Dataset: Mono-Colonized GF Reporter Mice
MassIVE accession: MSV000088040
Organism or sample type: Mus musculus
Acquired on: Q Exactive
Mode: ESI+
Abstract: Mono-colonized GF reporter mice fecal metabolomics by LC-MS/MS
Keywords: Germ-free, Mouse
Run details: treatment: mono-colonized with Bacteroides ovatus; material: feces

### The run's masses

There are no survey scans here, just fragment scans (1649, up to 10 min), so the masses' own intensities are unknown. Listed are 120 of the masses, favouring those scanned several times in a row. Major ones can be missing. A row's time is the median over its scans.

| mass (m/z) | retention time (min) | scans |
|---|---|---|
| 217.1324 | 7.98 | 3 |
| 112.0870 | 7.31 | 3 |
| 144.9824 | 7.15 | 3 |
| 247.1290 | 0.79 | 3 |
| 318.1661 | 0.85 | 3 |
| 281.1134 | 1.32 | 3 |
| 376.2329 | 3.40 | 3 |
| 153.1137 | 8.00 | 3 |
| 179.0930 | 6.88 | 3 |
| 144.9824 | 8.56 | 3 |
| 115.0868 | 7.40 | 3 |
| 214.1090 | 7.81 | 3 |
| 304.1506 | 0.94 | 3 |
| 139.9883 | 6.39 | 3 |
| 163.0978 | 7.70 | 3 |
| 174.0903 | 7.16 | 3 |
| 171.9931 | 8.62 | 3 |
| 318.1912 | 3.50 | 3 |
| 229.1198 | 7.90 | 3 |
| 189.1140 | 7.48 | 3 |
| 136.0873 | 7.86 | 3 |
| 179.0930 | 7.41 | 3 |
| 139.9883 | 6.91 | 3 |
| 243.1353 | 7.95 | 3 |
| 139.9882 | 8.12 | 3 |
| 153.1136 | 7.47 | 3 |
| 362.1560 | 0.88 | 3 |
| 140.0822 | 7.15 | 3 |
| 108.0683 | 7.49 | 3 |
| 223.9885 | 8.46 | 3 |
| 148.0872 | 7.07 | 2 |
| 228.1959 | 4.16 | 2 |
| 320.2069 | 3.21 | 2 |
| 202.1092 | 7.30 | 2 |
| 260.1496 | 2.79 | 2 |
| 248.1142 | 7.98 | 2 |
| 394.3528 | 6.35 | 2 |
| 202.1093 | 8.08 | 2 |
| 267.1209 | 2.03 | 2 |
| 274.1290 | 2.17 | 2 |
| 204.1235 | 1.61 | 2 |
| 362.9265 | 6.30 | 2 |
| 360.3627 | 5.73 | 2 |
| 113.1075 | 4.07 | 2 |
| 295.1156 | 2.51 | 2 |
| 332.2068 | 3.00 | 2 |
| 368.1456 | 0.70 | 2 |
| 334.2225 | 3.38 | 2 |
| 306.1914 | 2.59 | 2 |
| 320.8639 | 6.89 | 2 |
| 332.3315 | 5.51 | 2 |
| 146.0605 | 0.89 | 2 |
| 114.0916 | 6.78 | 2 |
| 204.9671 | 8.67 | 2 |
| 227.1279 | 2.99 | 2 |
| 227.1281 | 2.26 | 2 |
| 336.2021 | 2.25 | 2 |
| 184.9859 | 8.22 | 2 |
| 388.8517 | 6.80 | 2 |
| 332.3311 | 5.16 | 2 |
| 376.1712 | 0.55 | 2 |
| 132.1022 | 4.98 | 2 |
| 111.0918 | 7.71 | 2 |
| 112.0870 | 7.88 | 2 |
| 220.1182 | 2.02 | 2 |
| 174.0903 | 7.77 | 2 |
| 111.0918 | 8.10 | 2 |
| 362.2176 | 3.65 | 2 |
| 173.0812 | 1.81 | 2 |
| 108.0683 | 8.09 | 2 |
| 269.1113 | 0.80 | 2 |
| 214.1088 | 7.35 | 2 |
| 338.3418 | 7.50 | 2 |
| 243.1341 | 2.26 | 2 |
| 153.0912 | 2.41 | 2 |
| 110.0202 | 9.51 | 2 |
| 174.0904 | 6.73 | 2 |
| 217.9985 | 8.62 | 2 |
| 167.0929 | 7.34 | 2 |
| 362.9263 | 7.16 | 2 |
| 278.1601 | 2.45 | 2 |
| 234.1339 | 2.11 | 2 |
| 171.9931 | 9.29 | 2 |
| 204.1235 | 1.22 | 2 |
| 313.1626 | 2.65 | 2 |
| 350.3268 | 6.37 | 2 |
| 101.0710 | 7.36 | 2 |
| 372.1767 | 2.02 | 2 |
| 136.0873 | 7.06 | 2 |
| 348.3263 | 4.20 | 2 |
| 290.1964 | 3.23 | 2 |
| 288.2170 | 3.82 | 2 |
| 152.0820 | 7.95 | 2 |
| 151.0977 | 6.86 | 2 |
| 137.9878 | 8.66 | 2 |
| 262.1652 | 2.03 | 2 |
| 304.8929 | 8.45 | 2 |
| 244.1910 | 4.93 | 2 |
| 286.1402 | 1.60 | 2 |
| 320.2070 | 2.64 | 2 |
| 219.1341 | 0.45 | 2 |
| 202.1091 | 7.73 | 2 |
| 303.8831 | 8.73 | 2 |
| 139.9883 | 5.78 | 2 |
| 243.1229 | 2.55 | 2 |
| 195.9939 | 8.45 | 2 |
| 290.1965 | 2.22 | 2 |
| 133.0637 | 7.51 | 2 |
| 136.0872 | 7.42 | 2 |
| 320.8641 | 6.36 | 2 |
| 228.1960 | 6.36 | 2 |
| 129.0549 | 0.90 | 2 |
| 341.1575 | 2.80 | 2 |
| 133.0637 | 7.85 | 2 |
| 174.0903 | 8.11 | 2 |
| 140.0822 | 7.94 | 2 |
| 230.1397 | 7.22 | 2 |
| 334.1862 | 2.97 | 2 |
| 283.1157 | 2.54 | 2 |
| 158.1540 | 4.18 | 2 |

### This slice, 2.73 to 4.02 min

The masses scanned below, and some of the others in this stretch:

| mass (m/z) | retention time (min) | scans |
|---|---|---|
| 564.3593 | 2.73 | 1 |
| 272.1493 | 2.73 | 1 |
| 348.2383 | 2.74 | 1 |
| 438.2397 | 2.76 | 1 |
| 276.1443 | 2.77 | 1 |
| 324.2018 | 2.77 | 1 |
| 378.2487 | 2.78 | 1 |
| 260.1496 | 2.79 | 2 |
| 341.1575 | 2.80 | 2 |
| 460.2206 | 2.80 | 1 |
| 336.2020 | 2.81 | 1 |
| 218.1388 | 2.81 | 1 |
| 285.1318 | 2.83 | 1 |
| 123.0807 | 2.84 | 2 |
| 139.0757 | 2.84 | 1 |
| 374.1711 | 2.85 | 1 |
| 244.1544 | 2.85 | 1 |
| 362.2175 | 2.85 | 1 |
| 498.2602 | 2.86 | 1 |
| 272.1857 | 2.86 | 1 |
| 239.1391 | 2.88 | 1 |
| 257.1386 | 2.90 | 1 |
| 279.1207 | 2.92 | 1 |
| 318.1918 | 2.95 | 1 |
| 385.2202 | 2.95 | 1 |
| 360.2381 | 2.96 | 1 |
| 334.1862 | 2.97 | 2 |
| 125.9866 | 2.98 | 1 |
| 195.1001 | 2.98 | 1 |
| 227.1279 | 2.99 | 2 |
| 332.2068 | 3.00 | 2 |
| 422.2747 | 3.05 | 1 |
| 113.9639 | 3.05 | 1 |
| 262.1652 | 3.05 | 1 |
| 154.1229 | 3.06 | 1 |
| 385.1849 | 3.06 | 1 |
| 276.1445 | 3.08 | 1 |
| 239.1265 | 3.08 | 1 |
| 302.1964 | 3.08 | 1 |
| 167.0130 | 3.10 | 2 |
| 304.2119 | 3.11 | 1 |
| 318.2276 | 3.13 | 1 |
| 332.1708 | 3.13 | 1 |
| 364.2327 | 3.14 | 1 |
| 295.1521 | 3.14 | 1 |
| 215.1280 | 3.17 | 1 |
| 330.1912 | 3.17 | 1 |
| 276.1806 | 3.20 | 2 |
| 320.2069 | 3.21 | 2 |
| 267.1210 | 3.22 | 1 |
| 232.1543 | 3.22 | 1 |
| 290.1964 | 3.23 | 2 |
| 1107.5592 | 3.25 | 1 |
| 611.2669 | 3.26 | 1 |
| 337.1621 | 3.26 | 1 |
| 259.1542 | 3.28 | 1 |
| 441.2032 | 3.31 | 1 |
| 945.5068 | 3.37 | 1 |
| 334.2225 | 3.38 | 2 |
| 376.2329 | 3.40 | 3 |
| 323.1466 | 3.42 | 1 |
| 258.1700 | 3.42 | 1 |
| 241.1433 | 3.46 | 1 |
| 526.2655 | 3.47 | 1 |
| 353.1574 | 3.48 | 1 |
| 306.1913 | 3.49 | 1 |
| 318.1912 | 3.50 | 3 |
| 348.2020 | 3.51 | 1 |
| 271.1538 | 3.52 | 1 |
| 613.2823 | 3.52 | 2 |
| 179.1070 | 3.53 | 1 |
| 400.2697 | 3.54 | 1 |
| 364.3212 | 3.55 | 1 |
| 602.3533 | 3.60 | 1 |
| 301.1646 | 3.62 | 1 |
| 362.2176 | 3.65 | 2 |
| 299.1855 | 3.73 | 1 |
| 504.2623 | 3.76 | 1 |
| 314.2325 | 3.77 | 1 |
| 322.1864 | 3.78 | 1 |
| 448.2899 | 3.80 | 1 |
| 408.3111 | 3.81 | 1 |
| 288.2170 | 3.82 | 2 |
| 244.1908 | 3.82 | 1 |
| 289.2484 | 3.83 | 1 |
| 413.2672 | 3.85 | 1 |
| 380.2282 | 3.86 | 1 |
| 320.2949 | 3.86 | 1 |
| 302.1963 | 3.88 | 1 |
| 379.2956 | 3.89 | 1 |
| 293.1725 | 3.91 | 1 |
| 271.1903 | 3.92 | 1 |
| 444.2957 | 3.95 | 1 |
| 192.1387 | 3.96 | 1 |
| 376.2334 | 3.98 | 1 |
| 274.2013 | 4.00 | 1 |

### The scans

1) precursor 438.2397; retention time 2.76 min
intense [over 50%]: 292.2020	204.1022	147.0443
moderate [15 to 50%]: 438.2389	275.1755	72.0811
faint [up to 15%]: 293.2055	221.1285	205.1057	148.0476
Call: C25H31N3O4, seen as [M+H]+. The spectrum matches Dicoumaroyl Spermidine, c1cc(C=CC(=O)NCCCCNCCCNC(=O)C=Cc2ccc(O)cc2)ccc1O (MSI level 2). (Benzenoids > Benzene and substituted derivatives).
Peak formulas, by exact mass: 72.0811 C4H10N+; 147.0443 C9H7O2+ coumaroyl acylium; 204.1022 C12H14NO2+ (piece *CCCNC(=O)C=Cc1ccc(O)cc1); 221.1285 C12H17N2O2+ (piece *NCCCNC(=O)C=Cc1ccc(O)cc1); 275.1755 C16H23N2O2+; 292.2020 C16H26N3O2+; 438.2389 C25H32N3O4+ precursor

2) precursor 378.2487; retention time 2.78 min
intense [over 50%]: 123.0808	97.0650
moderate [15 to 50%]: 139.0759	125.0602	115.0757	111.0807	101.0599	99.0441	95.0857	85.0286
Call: Composition C18H36NO7+; not identified further. (p = 0.98).
Peak formulas, by exact mass: 85.0286 C4H5O2+; 95.0857 C7H11+; 97.0650 C6H9O+; 99.0441 C5H7O2+; 101.0599 C5H9O2+; 111.0807 C7H11O+; 115.0757 C6H11O2+; 123.0808 C8H11O+; 125.0602 C7H9O2+; 139.0759 C8H11O2+

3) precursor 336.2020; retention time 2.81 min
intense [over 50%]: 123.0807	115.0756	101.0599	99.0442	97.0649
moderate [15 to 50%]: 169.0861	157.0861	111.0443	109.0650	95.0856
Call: Composition C15H30NO7+; not identified further. (p = 0.98).
Peak formulas, by exact mass: 95.0856 C7H11+; 97.0649 C6H9O+; 99.0442 C5H7O2+; 101.0599 C5H9O2+; 109.0650 C7H9O+; 111.0443 C6H7O2+; 115.0756 C6H11O2+; 123.0807 C8H11O+; 157.0861 C8H13O3+; 169.0861 C9H13O3+

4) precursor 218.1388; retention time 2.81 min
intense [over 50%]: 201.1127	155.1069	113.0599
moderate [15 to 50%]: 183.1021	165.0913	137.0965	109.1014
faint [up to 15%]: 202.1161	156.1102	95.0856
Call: Composition C10H20NO4+; not identified further. (p = 1.00).
Peak formulas, by exact mass: 95.0856 C7H11+; 109.1014 C8H13+; 113.0599 C6H9O2+; 137.0965 C9H13O+; 155.1069 C9H15O2+ (loss of CH5NO2); 165.0913 C10H13O2+ (loss of 2 H2O + NH3); 183.1021 C10H15O3+ (loss of H2O + NH3); 201.1127 C10H17O4+ (loss of NH3)

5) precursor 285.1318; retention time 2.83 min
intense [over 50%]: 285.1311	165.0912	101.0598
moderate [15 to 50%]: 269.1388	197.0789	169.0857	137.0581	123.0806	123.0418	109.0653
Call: Small ions: 109.0653 C7H9O+.

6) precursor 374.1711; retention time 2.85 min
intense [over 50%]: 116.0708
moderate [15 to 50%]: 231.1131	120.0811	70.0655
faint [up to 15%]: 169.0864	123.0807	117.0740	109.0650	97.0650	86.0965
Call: Tentatively O=C1CCC(C(=O)NC(Cc2ccccc2)C(=O)N2CCCC2C(=O)O)N1 or a related isomer (C19H23N3O5, [M+H]+). (p = 0.52).
Structure candidates, most likely first: O=C1CCC(C(=O)NC(Cc2ccccc2)C(=O)N2CCCC2C(=O)O)N1 as [M+H]+: 0.32; Glu-Phe-Pro, NC(CCC(=O)O)C(=O)NC(Cc1ccccc1)C(=O)N1CCCC1C(=O)O as [M+H-H2O]+: 0.04; none of these: 0.64
Peak formulas, by exact mass: 70.0655 C4H8N+; 86.0965 C5H12N+; 97.0650 C6H9O+; 109.0650 C7H9O+; 116.0708 C5H10NO2+; 120.0811 C8H10N+; 123.0807 C8H11O+; 169.0864 C9H13O3+; 231.1131 C13H15N2O2+

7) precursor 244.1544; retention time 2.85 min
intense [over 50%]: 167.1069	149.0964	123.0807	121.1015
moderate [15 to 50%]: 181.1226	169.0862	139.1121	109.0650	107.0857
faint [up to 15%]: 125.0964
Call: Composition C12H22NO4+; not identified further. (p = 1.00).
Peak formulas, by exact mass: 107.0857 C8H11+; 109.0650 C7H9O+; 121.1015 C9H13+; 123.0807 C8H11O+; 125.0964 C8H13O+; 139.1121 C9H15O+; 149.0964 C10H13O+; 167.1069 C10H15O2+ (loss of C2H7NO2); 169.0862 C9H13O3+ (loss of C3H9NO); 181.1226 C11H17O2+ (loss of CH5NO2)

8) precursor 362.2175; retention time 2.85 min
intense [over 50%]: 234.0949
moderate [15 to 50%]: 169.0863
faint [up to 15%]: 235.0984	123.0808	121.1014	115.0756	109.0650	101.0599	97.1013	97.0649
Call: Composition C17H32NO7+; not identified further. A better scan would help confirm this.

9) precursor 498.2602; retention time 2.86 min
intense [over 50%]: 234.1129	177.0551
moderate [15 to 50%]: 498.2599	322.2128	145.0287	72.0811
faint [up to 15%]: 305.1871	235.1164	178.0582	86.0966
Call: C27H36N3O6+; most likely C27H35N3O6 as [M+H]+. No structure assigned. (p = 0.99). Likely class: Cinnamic acids and derivatives.
Structure candidates for C27H35N3O6 [M+H]+, most likely first: COc1cc(C=CC(=O)NCCCN(CCCCN)C(=O)C=Cc2ccc(O)c(OC)c2)ccc1O: 0.29; Di-feruloyl-spermidine, COc1cc(C=CC(=O)NCCCCNCCCNC(=O)C=Cc2ccc(O)c(OC)c2)ccc1O: 0.17; COc1cc(C=CC(=O)NCCCCN(CCCN)C(=O)C=Cc2ccc(O)c(OC)c2)ccc1O: 0.05; none of these: 0.49
Peak formulas, by exact mass: 72.0811 C4H10N+; 86.0966 C5H12N+; 145.0287 C9H5O2+; 177.0551 C10H9O3+; 234.1129 C13H16NO3+; 305.1871 C17H25N2O3+; 322.2128 C17H28N3O3+; 498.2599 C27H36N3O6+ precursor

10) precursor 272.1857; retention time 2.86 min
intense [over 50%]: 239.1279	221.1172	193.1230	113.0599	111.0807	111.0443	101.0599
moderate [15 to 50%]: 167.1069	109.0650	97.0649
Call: Best ion formula, uncertain: C14H26NO4+. Another ion of the same compound would help confirm this. (p = 0.87).
Peak formulas, by exact mass: 97.0649 C6H9O+; 101.0599 C5H9O2+; 109.0650 C7H9O+; 111.0443 C6H7O2+; 111.0807 C7H11O+; 113.0599 C6H9O2+; 167.1069 C10H15O2+; 193.1230 C12H17O2+

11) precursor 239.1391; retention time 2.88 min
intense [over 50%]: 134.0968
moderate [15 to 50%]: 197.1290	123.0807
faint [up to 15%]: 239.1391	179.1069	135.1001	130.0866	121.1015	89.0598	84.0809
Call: Best ion formula, uncertain: C12H19N2O3+. (p = 0.59).
Peak formulas, by exact mass: 84.0809 C5H10N+; 121.1015 C9H13+; 123.0807 C8H11O+; 130.0866 C6H12NO2+; 134.0968 C9H12N+; 179.1069 C11H15O2+ (loss of CH4N2O); 197.1290 C10H17N2O2+ (loss of C2H2O); 239.1391 C12H19N2O3+ precursor

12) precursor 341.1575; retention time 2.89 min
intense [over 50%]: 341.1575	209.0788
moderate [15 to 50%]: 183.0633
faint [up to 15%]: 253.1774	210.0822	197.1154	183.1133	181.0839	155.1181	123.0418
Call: C15H26NaO7+; most likely C15H26O7 as [M+Na]+. No structure assigned. (p = 0.76).
Peak formulas, by exact mass: 123.0418 C5H8NaO2+; 181.0839 C8H14NaO3+; 183.0633 C7H12NaO4+; 197.1154 C9H18NaO3+; 209.0788 C9H14NaO4+; 253.1774 C13H26NaO3+ (loss of C2O4); 341.1575 C15H26NaO7+ precursor

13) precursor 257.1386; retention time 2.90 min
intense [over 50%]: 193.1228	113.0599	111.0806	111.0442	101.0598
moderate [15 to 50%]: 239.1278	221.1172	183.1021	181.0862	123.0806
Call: Composition C13H21O5+; not identified further. (p = 0.99).
Peak formulas, by exact mass: 101.0598 C5H9O2+; 111.0442 C6H7O2+; 111.0806 C7H11O+; 113.0599 C6H9O2+; 123.0806 C8H11O+; 181.0862 C10H13O3+ (loss of C3H8O2); 183.1021 C10H15O3+ (loss of C3H6O2); 193.1228 C12H17O2+ (loss of CH2O2 + H2O); 221.1172 C13H17O3+ (loss of 2 H2O); 239.1278 C13H19O4+ (loss of H2O)

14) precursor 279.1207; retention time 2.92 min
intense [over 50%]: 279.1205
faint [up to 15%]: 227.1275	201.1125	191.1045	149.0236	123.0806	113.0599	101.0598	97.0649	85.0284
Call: Small ions: 113.0599 C6H9O2+, 85.0284 C4H5O2+.

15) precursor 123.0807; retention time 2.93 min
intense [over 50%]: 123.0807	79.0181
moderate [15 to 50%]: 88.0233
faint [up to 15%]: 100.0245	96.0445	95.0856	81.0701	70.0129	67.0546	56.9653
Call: C8H11O+; most likely C8H10O as [M+H]+. No structure assigned. (p = 0.98).
Peak formulas, by exact mass: 67.0546 C5H7+ (loss of C3H4O); 79.0181 C5H3O+ (loss of C3H8); 81.0701 C6H9+ (loss of C2H2O); 95.0856 C7H11+ (loss of CO); 123.0807 C8H11O+ precursor

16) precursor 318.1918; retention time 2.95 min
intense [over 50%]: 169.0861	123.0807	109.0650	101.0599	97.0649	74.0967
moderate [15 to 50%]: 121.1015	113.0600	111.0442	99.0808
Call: Composition C15H28NO6+; not identified further. (p = 0.95).
Peak formulas, by exact mass: 97.0649 C6H9O+; 99.0808 C6H11O+; 101.0599 C5H9O2+; 109.0650 C7H9O+; 111.0442 C6H7O2+; 113.0600 C6H9O2+; 121.1015 C9H13+; 123.0807 C8H11O+; 169.0861 C9H13O3+

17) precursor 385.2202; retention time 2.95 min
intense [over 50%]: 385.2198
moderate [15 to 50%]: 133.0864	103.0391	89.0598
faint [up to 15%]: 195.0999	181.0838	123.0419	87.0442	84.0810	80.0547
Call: Small ions: 133.0864 C6H13O3+, 103.0391 C4H7O3+, 89.0598 C4H9O2+, 87.0442 C4H7O2+, 84.0810 C5H10N+. Often a marker: 133.0864 (polyethylene glycol unit), 89.0598 (polyethylene glycol unit), 84.0810 (lysine or pipecolate immonium); isomers are possible.

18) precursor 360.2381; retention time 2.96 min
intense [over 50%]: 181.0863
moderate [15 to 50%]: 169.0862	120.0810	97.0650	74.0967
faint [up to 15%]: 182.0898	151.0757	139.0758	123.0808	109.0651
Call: Best ion formula, uncertain: C18H34NO6+. (p = 0.65).
Peak formulas, by exact mass: 97.0650 C6H9O+; 109.0651 C7H9O+; 123.0808 C8H11O+; 139.0758 C8H11O2+; 151.0757 C9H11O2+; 169.0862 C9H13O3+; 181.0863 C10H13O3+

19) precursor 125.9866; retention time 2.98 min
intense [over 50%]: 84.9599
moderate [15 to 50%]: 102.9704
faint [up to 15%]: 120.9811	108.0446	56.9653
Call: Probably not a sample metabolite as such: calcium adduct ion, CaC3H4NO2+. (p = 0.65)

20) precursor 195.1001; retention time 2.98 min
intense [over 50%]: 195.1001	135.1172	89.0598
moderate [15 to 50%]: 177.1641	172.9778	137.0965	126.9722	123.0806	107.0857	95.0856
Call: Best ion formula, uncertain: C9H16NaO3+. The call may need more than this one scan. (p = 0.73).
Peak formulas, by exact mass: 89.0598 C4H9O2+; 95.0856 C7H11+; 107.0857 C8H11+; 123.0806 C8H11O+; 137.0965 C9H13O+; 195.1001 C9H16NaO3+ precursor

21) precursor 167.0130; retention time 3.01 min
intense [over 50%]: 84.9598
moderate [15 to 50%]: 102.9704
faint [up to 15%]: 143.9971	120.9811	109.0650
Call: Likely inorganic or metal-containing ion. (p = 0.80)

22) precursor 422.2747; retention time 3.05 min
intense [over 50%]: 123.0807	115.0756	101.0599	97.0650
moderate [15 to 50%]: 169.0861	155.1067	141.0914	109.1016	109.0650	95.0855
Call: C20H40NO8+; most likely C20H36O8 as [M+NH4]+. No structure assigned. (p = 0.75).
Peak formulas, by exact mass: 95.0855 C7H11+; 97.0650 C6H9O+; 101.0599 C5H9O2+; 109.0650 C7H9O+; 109.1016 C8H13+; 115.0756 C6H11O2+; 123.0807 C8H11O+; 141.0914 C8H13O2+; 155.1067 C9H15O2+; 169.0861 C9H13O3+

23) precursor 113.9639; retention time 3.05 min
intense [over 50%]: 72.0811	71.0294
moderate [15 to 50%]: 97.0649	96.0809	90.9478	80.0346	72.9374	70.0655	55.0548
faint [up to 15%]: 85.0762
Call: No annotation.

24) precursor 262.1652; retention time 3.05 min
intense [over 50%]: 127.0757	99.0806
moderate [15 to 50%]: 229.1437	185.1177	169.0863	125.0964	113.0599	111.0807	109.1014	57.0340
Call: C12H24NO5+; most likely C12H20O5 as [M+NH4]+. No structure assigned. (p = 0.87).
Peak formulas, by exact mass: 57.0340 C3H5O+; 99.0806 C6H11O+; 109.1014 C8H13+; 111.0807 C7H11O+; 113.0599 C6H9O2+; 125.0964 C8H13O+; 127.0757 C7H11O2+; 169.0863 C9H13O3+; 185.1177 C10H17O3+ (loss of C2H7NO2)

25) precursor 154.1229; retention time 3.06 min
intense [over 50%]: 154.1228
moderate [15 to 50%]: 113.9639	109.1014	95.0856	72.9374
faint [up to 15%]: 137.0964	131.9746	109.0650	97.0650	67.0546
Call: Best ion formula, uncertain: C9H16NO+.

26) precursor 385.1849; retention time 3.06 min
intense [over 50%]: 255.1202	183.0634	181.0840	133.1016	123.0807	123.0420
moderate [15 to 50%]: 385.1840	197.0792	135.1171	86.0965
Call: Small ions: 135.1171 C10H15+, 133.1016 C10H13+, 123.0807 C8H11O+, 86.0965 C5H12N+. Often a marker: 86.0965 (leucine or isoleucine immonium); isomers are possible.

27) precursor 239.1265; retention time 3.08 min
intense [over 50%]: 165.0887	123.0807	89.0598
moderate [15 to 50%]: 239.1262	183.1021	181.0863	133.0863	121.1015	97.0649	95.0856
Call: C11H20NaO4+; most likely C11H20O4 as [M+Na]+. No structure assigned. A better scan would help confirm this. (p = 0.78).
Peak formulas, by exact mass: 89.0598 C4H9O2+; 95.0856 C7H11+; 97.0649 C6H9O+; 121.1015 C9H13+; 123.0807 C8H11O+; 133.0863 C6H13O3+; 165.0887 C8H14NaO2+ (loss of C3H6O2); 183.1021 C10H15O3+; 239.1262 C11H20NaO4+ precursor

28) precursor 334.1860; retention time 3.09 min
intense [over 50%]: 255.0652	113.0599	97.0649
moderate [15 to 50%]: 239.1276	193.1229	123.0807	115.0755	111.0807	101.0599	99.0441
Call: C15H28NO7+; most likely C15H24O7 as [M+NH4]+. No structure assigned. (p = 0.91).
Peak formulas, by exact mass: 97.0649 C6H9O+; 99.0441 C5H7O2+; 101.0599 C5H9O2+; 111.0807 C7H11O+; 113.0599 C6H9O2+; 115.0755 C6H11O2+; 123.0807 C8H11O+; 193.1229 C12H17O2+; 239.1276 C13H19O4+

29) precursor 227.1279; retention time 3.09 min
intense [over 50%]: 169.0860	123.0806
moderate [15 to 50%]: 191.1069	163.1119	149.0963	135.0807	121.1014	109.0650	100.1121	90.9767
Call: C12H19O4+; most likely C12H18O4 as [M+H]+. No structure assigned. (p = 0.82).
Peak formulas, by exact mass: 109.0650 C7H9O+; 121.1014 C9H13+; 123.0806 C8H11O+; 135.0807 C9H11O+ (loss of C3H8O3); 149.0963 C10H13O+ (loss of C2H6O3); 163.1119 C11H15O+ (loss of CH2O2 + H2O); 169.0860 C9H13O3+ (loss of C3H6O); 191.1069 C12H15O2+ (loss of 2 H2O)

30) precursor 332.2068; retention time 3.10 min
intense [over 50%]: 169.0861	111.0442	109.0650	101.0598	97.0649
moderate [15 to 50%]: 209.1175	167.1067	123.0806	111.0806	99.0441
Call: Best ion formula, uncertain: C16H30NO6+. Another ion of the same compound would help confirm this. (p = 0.86).
Peak formulas, by exact mass: 97.0649 C6H9O+; 99.0441 C5H7O2+; 101.0598 C5H9O2+; 109.0650 C7H9O+; 111.0442 C6H7O2+; 111.0806 C7H11O+; 123.0806 C8H11O+; 167.1067 C10H15O2+; 169.0861 C9H13O3+

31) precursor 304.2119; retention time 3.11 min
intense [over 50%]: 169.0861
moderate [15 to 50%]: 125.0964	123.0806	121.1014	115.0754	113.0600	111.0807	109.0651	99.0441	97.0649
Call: Best ion formula, uncertain: C15H30NO5+. Another ion of the same compound would help confirm this. (p = 0.74).
Peak formulas, by exact mass: 97.0649 C6H9O+; 99.0441 C5H7O2+; 109.0651 C7H9O+; 111.0807 C7H11O+; 113.0600 C6H9O2+; 115.0754 C6H11O2+; 121.1014 C9H13+; 123.0806 C8H11O+; 125.0964 C8H13O+

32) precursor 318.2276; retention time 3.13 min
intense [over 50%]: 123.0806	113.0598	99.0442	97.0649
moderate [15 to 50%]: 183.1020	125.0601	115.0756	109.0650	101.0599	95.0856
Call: Best ion formula, uncertain: C16H32NO5+. (p = 0.55).
Peak formulas, by exact mass: 95.0856 C7H11+; 97.0649 C6H9O+; 99.0442 C5H7O2+; 101.0599 C5H9O2+; 109.0650 C7H9O+; 113.0598 C6H9O2+; 115.0756 C6H11O2+; 123.0806 C8H11O+; 125.0601 C7H9O2+

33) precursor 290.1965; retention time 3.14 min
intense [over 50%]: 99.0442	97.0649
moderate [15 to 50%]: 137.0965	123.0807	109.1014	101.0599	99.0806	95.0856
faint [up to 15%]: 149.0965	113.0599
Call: C14H28NO5+; most likely C14H24O5 as [M+NH4]+. No structure assigned. A better scan would help confirm this. (p = 0.81).
Peak formulas, by exact mass: 95.0856 C7H11+; 97.0649 C6H9O+; 99.0442 C5H7O2+; 99.0806 C6H11O+; 101.0599 C5H9O2+; 109.1014 C8H13+; 113.0599 C6H9O2+; 123.0807 C8H11O+; 137.0965 C9H13O+; 149.0965 C10H13O+

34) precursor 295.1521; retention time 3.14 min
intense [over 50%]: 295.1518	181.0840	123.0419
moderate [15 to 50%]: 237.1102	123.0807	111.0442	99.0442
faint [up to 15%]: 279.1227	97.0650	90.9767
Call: Appears at about the same time as scan 33, and together they fit one molecule, C14H24O5, as [M+NH4]+ there and [M+Na]+ here. The ion is then C14H24NaO5+.
Peak formulas, by exact mass: 97.0650 C6H9O+; 99.0442 C5H7O2+; 111.0442 C6H7O2+; 123.0419 C5H8NaO2+; 123.0807 C8H11O+; 181.0840 C8H14NaO3+; 237.1102 C11H18NaO4+ (loss of C3H6O); 295.1518 C14H24NaO5+ precursor

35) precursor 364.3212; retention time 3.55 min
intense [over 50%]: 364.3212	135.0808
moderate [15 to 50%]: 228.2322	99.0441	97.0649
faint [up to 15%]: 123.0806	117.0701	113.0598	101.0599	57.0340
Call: Best ion formula, uncertain: C23H42NO2+. (p = 0.86).
Peak formulas, by exact mass: 57.0340 C3H5O+; 97.0649 C6H9O+; 99.0441 C5H7O2+; 101.0599 C5H9O2+; 113.0598 C6H9O2+; 117.0701 C9H9+; 123.0806 C8H11O+; 135.0808 C9H11O+; 228.2322 C14H30NO+; 364.3212 C23H42NO2+ precursor

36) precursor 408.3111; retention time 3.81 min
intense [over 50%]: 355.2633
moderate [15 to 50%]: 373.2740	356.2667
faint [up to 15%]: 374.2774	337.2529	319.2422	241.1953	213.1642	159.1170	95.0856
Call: Tentatively 7alpha-hydroxy-3-oxo-5beta-cholan-24-oate, CC(CCC(=O)O)C1CCC2C3C(O)CC4CC(=O)CCC4(C)C3CCC12C or a related isomer (C24H38O4, [M+NH4]+). (p = 0.68). Likely class: Steroids and steroid derivatives.
Peak formulas, by exact mass: 95.0856 C7H11+; 159.1170 C12H15+; 213.1642 C16H21+; 319.2422 C24H31+; 337.2529 C24H33O+; 355.2633 C24H35O2+ (loss of 2 H2O + NH3); 373.2740 C24H37O3+ (loss of H2O + NH3)

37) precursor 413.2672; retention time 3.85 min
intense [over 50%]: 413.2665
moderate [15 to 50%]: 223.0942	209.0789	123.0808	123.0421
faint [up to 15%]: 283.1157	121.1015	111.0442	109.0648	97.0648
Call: Elutes with scan 36, and the two masses fit one molecule, C24H38O4, as [M+NH4]+ there and [M+Na]+ here. The ion is then C24H38NaO4+.
Peak formulas, by exact mass: 97.0648 C6H9O+; 109.0648 C7H9O+; 111.0442 C6H7O2+; 121.1015 C9H13+; 123.0421 C5H8NaO2+; 123.0808 C8H11O+; 209.0789 C9H14NaO4+; 223.0942 C10H16NaO4+; 413.2665 C24H38NaO4+ precursor

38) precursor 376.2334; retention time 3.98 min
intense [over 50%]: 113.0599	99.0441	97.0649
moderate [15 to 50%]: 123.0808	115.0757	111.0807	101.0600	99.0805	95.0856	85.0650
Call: Best ion formula, uncertain: C18H34NO7+. (p = 0.83).
Structure candidates for C18H30O7 [M+NH4]+, most likely first: COC(=O)C=C(C)CC1OCC(C2OC2CC(C)C(C)O)C(O)C1O: 0.06; COC(=O)C=C(C)C(O)C1OCC(CC=CC(C)C(C)O)C(O)C1O: 0.06; COC(=O)C=C(C)CC1OCC(O)(CC=CC(C)C(C)O)C(O)C1O: 0.04; COC(=O)C=C(C)CC1OCC(CC2OC2C(C)C(C)O)C(O)C1O (in silico): 0.04; none of these: 0.80
Peak formulas, by exact mass: 85.0650 C5H9O+; 95.0856 C7H11+; 97.0649 C6H9O+; 99.0441 C5H7O2+; 99.0805 C6H11O+; 101.0600 C5H9O2+; 111.0807 C7H11O+; 113.0599 C6H9O2+; 115.0757 C6H11O2+; 123.0808 C8H11O+

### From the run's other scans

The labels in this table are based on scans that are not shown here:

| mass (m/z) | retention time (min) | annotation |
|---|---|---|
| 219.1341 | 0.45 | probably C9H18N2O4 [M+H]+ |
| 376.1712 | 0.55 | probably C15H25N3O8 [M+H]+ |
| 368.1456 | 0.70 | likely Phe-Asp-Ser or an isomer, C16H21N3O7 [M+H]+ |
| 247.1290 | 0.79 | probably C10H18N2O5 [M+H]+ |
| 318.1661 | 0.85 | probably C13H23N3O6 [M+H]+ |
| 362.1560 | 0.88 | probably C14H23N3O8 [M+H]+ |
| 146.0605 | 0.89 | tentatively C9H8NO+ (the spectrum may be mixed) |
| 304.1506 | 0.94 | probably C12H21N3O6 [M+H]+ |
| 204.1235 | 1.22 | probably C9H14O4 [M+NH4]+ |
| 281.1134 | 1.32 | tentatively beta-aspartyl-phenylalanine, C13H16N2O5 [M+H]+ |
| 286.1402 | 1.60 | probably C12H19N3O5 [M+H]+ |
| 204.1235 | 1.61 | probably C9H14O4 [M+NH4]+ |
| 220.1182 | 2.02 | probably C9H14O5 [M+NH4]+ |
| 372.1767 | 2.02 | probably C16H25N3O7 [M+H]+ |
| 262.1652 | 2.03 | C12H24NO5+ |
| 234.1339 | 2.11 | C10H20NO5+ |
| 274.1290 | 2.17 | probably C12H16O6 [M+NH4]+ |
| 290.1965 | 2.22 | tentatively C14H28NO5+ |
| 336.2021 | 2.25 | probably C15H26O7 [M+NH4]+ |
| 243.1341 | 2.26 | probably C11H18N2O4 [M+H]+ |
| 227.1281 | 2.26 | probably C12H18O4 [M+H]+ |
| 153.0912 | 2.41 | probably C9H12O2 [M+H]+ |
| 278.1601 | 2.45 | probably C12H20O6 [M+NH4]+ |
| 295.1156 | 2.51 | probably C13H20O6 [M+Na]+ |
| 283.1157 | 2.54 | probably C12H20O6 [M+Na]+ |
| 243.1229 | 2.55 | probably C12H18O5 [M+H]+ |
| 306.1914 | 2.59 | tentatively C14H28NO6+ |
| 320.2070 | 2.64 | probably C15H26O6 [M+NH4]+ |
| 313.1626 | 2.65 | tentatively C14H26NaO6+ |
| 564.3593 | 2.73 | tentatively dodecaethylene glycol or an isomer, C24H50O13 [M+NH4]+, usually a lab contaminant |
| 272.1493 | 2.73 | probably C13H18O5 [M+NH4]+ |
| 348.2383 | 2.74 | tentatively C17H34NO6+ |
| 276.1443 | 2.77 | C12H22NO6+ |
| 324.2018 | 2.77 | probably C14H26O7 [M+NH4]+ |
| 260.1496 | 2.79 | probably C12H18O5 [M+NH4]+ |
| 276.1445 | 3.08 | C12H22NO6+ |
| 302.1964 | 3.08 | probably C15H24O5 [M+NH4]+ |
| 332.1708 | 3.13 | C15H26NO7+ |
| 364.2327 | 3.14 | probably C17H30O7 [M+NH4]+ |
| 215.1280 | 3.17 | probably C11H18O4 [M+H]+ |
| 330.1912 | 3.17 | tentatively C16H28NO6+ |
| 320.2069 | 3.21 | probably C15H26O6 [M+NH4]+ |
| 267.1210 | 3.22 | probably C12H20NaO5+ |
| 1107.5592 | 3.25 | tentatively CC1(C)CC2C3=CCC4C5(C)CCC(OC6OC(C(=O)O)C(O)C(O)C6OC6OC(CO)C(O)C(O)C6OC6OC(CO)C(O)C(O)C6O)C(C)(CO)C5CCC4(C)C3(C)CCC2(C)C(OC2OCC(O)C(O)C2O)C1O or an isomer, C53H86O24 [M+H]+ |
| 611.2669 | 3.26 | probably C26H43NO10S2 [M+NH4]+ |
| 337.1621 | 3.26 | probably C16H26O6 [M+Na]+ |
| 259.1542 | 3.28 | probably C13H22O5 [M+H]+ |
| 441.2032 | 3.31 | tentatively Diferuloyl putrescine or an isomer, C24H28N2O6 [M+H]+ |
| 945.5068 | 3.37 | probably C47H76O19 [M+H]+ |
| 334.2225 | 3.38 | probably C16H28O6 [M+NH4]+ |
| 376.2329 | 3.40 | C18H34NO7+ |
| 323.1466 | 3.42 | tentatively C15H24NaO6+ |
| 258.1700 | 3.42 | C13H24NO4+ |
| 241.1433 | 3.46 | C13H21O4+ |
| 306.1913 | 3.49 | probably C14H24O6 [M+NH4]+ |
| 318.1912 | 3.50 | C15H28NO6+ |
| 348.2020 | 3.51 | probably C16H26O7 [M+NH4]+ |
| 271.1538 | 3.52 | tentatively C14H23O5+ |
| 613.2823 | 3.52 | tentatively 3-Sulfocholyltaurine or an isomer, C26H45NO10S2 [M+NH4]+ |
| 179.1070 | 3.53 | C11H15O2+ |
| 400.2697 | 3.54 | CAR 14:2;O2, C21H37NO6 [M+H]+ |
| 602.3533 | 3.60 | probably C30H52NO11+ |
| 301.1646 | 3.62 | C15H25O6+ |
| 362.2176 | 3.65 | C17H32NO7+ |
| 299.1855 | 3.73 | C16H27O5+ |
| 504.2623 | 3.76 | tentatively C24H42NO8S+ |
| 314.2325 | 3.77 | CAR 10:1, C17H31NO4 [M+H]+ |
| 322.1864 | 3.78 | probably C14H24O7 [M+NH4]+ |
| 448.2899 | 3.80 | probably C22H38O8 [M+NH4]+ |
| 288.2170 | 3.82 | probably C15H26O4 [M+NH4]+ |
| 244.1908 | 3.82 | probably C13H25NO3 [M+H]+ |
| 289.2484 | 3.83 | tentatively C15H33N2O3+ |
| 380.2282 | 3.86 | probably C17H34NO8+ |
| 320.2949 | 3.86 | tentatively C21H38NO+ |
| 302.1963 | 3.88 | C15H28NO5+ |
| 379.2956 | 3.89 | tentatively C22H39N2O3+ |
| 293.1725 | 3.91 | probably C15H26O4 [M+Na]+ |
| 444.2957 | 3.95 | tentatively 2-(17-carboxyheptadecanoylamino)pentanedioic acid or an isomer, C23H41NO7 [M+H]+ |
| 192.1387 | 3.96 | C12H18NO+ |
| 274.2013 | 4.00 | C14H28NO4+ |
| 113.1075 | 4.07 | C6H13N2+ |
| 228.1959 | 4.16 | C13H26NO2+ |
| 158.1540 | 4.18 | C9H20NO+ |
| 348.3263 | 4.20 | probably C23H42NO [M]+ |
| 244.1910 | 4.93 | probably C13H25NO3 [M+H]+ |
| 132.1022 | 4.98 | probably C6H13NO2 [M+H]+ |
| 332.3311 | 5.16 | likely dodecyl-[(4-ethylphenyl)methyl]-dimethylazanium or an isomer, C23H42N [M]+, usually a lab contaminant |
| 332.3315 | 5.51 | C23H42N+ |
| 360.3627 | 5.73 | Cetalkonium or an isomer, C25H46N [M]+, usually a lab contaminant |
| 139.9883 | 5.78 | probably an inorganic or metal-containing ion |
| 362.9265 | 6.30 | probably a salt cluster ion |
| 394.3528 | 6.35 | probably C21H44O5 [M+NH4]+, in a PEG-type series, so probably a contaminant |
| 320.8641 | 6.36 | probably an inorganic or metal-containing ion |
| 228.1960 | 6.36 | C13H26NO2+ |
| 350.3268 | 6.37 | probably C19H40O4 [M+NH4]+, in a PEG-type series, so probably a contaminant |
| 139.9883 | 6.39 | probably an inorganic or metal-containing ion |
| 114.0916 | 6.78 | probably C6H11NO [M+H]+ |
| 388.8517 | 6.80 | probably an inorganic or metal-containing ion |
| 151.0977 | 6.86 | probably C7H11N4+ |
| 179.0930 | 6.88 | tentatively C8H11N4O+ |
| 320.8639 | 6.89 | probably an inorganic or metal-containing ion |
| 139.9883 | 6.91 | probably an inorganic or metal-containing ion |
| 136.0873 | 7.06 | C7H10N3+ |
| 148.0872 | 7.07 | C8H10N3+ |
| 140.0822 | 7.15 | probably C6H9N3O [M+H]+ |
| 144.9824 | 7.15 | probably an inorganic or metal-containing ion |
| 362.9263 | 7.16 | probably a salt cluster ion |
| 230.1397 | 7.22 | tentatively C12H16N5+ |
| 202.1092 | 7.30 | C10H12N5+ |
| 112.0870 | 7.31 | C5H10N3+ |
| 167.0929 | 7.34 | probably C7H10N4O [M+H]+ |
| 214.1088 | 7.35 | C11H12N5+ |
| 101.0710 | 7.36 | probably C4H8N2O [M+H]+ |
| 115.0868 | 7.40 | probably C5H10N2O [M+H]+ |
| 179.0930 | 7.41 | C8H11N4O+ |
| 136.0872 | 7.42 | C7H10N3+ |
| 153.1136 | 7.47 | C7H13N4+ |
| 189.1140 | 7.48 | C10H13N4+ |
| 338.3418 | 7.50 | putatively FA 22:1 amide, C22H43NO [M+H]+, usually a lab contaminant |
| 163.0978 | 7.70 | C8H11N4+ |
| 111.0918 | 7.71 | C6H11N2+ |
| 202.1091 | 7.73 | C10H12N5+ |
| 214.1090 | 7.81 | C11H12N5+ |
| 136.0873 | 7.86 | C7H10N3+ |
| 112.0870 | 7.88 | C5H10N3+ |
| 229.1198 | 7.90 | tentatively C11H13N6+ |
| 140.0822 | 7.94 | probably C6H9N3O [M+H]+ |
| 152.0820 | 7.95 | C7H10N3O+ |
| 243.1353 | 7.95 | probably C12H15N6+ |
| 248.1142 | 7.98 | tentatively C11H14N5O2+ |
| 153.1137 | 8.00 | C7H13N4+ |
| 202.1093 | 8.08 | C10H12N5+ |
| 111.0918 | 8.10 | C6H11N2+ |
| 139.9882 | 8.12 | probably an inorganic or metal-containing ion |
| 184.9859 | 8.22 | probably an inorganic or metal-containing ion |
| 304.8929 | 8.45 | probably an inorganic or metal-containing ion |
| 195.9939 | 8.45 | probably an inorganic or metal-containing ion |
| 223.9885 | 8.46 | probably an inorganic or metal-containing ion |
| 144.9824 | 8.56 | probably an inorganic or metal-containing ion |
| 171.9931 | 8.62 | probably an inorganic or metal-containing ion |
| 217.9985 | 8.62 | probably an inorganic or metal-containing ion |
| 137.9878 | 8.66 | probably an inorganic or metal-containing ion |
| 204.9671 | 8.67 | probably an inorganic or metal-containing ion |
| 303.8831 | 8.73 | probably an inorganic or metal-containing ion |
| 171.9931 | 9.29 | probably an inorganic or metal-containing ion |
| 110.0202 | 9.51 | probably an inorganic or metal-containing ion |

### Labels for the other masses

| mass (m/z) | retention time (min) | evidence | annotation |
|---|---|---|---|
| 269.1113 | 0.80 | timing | probably [M+Na]+ of the molecule that gives 247.1290 (C10H18N2O5) |
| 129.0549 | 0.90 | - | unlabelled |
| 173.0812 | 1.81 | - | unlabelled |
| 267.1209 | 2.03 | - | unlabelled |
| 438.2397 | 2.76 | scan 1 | putatively Dicoumaroyl Spermidine, C25H31N3O4 [M+H]+ |
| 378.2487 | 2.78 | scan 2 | C18H36NO7+ |
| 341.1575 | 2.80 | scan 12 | probably C15H26O7 [M+Na]+ |
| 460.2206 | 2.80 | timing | probably [M+Na]+ of the molecule that gives 438.2397 (putatively Dicoumaroyl Spermidine) |
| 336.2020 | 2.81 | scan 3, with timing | probably [M+NH4]+ of the molecule that gives 341.1575 (C15H26O7) |
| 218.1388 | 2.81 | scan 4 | C10H20NO4+ |
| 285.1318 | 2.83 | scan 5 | unlabelled |
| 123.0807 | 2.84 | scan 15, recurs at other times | probably C8H10O [M+H]+ (perhaps background, or a peak's tail) |
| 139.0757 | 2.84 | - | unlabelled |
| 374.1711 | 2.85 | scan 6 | tentatively O=C1CCC(C(=O)NC(Cc2ccccc2)C(=O)N2CCCC2C(=O)O)N1 or an isomer, C19H23N3O5 [M+H]+ |
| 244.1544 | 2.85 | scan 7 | C12H22NO4+ |
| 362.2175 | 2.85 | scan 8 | probably C17H32NO7+ |
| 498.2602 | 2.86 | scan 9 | probably C27H35N3O6 [M+H]+ |
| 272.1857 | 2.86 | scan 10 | tentatively C14H26NO4+ |
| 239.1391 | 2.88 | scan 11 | tentatively C12H19N2O3+ |
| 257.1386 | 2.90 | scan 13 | C13H21O5+ |
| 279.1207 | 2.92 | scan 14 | unlabelled |
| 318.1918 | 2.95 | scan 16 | C15H28NO6+ |
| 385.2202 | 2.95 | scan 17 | unlabelled |
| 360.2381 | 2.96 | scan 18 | tentatively C18H34NO6+ |
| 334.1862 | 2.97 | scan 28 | probably C15H24O7 [M+NH4]+ |
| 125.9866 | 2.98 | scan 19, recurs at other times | probably a calcium adduct ion (perhaps background, or a peak's tail) |
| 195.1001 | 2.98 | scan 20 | tentatively C9H16NaO3+ |
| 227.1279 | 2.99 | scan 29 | probably C12H18O4 [M+H]+ |
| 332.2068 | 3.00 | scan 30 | tentatively C16H30NO6+ |
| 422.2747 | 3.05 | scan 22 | probably C20H36O8 [M+NH4]+ |
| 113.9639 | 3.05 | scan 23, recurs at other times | unlabelled (perhaps background, or a peak's tail) |
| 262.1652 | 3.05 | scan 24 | probably C12H20O5 [M+NH4]+ |
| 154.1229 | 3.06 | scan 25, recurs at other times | tentatively C9H16NO+ (perhaps background, or a peak's tail) |
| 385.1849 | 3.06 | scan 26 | unlabelled |
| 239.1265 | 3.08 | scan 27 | probably C11H20O4 [M+Na]+ |
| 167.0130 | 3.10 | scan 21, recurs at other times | probably an inorganic or metal-containing ion (perhaps background, or a peak's tail) |
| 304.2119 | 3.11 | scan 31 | tentatively C15H30NO5+ |
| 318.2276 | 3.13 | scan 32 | tentatively C16H32NO5+ |
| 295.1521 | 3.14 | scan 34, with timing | probably [M+Na]+ of the molecule that gives 290.1964 (C14H24O5) |
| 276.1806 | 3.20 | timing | probably [M+NH4]+ of the molecule that gives 259.1542 (C13H22O5) |
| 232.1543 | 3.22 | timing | probably [M+NH4]+ of the molecule that gives 215.1280 (C11H18O4) |
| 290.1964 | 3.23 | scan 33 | probably C14H24O5 [M+NH4]+ |
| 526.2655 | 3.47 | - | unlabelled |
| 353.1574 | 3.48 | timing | probably [M+Na]+ of the molecule that gives 348.2020 (C16H26O7) |
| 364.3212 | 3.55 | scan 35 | tentatively C23H42NO2+ |
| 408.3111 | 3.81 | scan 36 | tentatively 7alpha-hydroxy-3-oxo-5beta-cholan-24-oate or an isomer, C24H38O4 [M+NH4]+ |
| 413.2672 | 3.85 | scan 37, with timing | probably [M+Na]+ of the molecule that gives 408.3111 (tentatively 7alpha-hydroxy-3-oxo-5beta-cholan-24-oate or an isomer) |
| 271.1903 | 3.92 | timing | probably [M+H]+ of the molecule that gives 293.1725 (C15H26O4) |
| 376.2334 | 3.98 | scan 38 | tentatively C18H34NO7+ |
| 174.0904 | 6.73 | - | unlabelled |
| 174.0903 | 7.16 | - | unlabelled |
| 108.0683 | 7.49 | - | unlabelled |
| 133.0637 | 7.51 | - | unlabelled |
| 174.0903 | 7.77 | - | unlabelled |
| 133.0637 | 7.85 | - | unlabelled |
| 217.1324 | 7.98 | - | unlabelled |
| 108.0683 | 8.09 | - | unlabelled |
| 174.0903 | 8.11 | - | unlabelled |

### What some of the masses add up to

- At 0.79 min, 2 masses probably come from one molecule, C10H18N2O5: 247.1290 [M+H]+ and 269.1113 [M+Na]+.
- At 2.76 min, 2 masses probably come from one molecule, putatively Dicoumaroyl Spermidine (C25H31N3O4): 438.2397 [M+H]+ and 460.2206 [M+Na]+.
- At 2.80 min, 2 masses probably come from one molecule, C15H26O7: 341.1575 [M+Na]+ and 336.2020 [M+NH4]+.
- At 3.17 min, 2 masses probably come from one molecule, C11H18O4: 215.1280 [M+H]+ and 232.1543 [M+NH4]+.
- At 3.23 min, 2 masses probably come from one molecule, C14H24O5: 290.1964 [M+NH4]+ and 295.1521 [M+Na]+.
- At 3.28 min, 2 masses probably come from one molecule, C13H22O5: 259.1542 [M+H]+ and 276.1806 [M+NH4]+.
- At 3.51 min, 2 masses probably come from one molecule, C16H26O7: 348.2020 [M+NH4]+ and 353.1574 [M+Na]+.
- At 3.81 min, 2 masses probably come from one molecule, tentatively 7alpha-hydroxy-3-oxo-5beta-cholan-24-oate or an isomer (C24H38O4): 408.3111 [M+NH4]+ and 413.2672 [M+Na]+.
- At 3.91 min, 2 masses probably come from one molecule, C15H26O4: 293.1725 [M+Na]+ and 271.1903 [M+H]+.